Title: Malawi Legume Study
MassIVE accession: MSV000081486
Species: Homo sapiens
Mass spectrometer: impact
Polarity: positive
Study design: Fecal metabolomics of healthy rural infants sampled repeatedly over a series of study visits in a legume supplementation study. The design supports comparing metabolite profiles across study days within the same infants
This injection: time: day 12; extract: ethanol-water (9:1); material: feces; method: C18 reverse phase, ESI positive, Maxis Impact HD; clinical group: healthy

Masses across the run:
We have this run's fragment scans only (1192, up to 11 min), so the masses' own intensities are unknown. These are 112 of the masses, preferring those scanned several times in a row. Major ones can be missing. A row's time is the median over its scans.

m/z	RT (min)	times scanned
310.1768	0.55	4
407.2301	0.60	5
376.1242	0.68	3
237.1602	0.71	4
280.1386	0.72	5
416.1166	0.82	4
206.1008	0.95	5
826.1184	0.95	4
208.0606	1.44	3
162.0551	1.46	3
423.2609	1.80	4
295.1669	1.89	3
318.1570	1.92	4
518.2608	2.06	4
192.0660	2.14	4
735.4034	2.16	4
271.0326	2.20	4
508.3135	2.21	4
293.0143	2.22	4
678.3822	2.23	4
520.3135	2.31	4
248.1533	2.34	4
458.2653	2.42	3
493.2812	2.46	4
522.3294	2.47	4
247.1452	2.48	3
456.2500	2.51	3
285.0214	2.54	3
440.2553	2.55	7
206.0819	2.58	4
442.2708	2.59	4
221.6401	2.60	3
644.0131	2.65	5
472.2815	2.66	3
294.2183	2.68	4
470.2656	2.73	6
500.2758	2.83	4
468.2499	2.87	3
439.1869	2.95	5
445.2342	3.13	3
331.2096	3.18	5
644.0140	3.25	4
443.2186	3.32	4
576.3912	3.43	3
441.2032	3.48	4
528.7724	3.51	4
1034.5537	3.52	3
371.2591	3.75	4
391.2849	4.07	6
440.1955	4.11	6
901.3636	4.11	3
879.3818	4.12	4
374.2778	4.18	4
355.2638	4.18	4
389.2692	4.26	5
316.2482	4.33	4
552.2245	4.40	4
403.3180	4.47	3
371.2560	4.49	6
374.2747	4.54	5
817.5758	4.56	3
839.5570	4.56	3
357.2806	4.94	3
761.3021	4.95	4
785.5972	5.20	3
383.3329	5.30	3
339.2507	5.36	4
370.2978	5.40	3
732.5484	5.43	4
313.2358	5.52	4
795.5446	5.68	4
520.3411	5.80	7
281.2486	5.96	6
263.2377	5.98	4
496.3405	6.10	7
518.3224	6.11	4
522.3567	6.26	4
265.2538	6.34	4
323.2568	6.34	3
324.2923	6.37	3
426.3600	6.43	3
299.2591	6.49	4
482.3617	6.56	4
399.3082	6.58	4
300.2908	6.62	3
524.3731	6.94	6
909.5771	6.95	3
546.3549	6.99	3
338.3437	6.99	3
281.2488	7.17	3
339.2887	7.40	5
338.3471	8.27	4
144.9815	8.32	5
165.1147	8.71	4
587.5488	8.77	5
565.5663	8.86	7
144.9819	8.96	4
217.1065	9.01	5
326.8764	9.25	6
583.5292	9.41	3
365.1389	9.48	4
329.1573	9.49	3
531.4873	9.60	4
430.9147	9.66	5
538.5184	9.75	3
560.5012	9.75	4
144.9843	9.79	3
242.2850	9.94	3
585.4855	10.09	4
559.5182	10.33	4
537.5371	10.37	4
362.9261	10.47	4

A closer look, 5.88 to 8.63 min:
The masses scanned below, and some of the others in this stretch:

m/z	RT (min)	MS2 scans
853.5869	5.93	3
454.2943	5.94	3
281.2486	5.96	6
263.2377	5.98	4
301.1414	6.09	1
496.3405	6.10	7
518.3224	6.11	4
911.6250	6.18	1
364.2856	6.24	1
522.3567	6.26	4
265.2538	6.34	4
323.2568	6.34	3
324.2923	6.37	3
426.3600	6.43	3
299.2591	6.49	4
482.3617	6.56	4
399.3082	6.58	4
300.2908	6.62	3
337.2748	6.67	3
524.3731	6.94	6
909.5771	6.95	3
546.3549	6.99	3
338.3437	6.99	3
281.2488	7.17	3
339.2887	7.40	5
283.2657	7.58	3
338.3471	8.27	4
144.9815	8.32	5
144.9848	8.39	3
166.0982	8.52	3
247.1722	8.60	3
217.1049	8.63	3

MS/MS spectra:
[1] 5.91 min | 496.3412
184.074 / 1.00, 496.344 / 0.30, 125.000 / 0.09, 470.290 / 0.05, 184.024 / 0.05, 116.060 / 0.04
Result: Composition C24H51NO7P+; not identified further. Likely class: Glycerophospholipids.

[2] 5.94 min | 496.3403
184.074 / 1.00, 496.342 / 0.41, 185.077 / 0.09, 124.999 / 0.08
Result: Composition C24H51NO7P+; not identified further. Likely class: Glycerophospholipids.

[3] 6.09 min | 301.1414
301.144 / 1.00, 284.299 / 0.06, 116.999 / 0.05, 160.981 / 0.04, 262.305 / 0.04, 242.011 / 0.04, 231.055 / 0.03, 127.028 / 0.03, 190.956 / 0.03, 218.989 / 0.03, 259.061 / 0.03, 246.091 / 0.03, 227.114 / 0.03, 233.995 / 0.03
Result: Tentative composition C16H22NaO4+. A better scan would help confirm this.

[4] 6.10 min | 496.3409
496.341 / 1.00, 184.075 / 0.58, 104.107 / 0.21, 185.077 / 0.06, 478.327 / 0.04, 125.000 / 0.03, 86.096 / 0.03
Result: Assigned product ions: 478.327 C24H49NO6P+, 125.000 C2H6O4P+, 104.107 C5H14NO+, 86.096 C5H12N+. Level 3: LPC 16:0 | C24H50NO7P | [M+H]+.

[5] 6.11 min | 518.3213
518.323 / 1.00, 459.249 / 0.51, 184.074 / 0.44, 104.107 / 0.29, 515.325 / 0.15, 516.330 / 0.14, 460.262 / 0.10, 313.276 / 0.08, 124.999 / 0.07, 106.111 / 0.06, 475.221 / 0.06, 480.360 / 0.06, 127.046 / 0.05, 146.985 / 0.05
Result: Comes out with scan 4, and the two masses fit one molecule, C24H50NO7P, as [M+H]+ there and [M+Na]+ here. Likely the lipid LPC 16:0 (C24H50NO7P, [M+Na]+).

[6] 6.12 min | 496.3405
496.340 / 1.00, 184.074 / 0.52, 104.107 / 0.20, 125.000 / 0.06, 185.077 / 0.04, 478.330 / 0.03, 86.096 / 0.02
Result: lysophosphatidylcholine; LPC 16:0; C24H50NO7P; [M+H]+.

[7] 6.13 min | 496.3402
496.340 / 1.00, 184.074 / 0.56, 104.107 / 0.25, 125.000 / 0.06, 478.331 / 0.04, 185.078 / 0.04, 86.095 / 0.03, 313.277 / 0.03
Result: [M+H]+ of LPC 16:0, C24H50NO7P (rule-based lipid annotation).

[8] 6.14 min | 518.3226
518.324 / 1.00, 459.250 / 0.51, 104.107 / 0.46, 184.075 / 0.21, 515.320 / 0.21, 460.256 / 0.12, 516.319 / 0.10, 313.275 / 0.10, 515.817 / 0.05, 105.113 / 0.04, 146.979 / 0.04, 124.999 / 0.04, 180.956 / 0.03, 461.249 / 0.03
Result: Appears at about the same time as scan 4, and the two masses fit one molecule, C24H50NO7P, as [M+H]+ there and [M+Na]+ here. The ion is then C24H50NNaO7P+.

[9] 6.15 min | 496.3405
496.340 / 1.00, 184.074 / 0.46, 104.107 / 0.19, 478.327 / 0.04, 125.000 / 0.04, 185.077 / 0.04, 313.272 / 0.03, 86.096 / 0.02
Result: Assigned product ions: 478.327 C24H49NO6P+, 313.272 C19H37O3+, 125.000 C2H6O4P+, 104.107 C5H14NO+. Lipid: LPC 16:0 (C24H50NO7P, [M+H]+). Branching and the place of the chain on the backbone are not determined.

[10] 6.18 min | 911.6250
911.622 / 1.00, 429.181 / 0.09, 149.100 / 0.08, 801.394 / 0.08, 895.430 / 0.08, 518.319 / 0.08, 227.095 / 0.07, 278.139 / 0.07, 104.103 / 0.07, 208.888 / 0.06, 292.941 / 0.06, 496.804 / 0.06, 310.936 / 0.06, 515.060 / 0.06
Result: Composition C45H92NaO16+; not identified further. Another ion of the same compound would help confirm this.

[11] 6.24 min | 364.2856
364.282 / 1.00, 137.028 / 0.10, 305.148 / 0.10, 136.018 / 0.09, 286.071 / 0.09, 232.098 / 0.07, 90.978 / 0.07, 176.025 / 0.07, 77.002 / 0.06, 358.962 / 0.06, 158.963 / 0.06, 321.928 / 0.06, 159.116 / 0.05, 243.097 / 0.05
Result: Composition C20H39NNaO3+; not identified further. Another ion of the same compound would help confirm this.

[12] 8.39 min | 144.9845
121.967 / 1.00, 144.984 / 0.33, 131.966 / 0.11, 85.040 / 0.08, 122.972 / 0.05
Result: Tentative composition C5H2N2NaS+. A better scan would help confirm this. Much of the strong signal is not assigned to this ion.

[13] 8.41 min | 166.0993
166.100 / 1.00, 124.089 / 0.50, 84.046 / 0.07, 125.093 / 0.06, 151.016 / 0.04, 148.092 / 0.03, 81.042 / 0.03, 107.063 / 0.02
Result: Tentative formulas, best first: C8H12N3O+ 0.41. Losses from the precursor: C2H2O to 124.089. Small ions: 84.046 C4H6NO+.

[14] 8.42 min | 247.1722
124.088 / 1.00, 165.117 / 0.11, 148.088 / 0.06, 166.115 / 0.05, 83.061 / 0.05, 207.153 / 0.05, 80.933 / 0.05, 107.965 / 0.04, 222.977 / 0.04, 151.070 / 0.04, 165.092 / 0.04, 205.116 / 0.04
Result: Tentative composition C16H23O2+. A better scan would help confirm this.

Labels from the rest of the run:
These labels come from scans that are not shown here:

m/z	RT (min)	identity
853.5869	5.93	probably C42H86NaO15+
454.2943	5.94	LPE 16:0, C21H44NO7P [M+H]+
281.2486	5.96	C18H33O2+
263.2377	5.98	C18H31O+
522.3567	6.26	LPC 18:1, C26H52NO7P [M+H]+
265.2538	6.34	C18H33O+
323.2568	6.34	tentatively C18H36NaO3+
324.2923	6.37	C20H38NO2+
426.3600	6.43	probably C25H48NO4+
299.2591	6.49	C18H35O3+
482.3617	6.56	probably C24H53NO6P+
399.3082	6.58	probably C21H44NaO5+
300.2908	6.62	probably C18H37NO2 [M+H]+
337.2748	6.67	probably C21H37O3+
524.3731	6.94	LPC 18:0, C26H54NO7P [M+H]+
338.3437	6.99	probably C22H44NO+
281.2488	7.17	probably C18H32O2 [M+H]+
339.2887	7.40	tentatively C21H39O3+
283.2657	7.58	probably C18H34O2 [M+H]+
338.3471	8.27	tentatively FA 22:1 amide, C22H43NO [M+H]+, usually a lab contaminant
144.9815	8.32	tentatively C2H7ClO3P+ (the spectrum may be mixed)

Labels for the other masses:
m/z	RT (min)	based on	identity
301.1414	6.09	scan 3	tentatively C16H22NaO4+
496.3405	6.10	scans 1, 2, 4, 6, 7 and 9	LPC 16:0, C24H50NO7P [M+H]+
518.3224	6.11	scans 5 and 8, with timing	probably [M+Na]+ of the molecule that gives 496.3405 (LPC 16:0)
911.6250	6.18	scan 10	probably C45H92NaO16+
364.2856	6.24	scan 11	probably C20H39NNaO3+
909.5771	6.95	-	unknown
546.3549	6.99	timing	probably [M+Na]+ of the molecule that gives 524.3731 (LPC 18:0)
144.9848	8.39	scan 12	tentatively C5H2N2NaS+ (the spectrum may be mixed)
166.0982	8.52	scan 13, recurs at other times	unknown (perhaps background, or a peak's tail)
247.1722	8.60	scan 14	tentatively C16H23O2+
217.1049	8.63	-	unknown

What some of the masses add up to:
- At 6.10 min, 2 masses probably come from one molecule, LPC 16:0 (C24H50NO7P): 496.3405 [M+H]+ and 518.3224 [M+Na]+.
- At 6.94 min, 2 masses probably come from one molecule, LPC 18:0 (C26H54NO7P): 524.3731 [M+H]+ and 546.3549 [M+Na]+.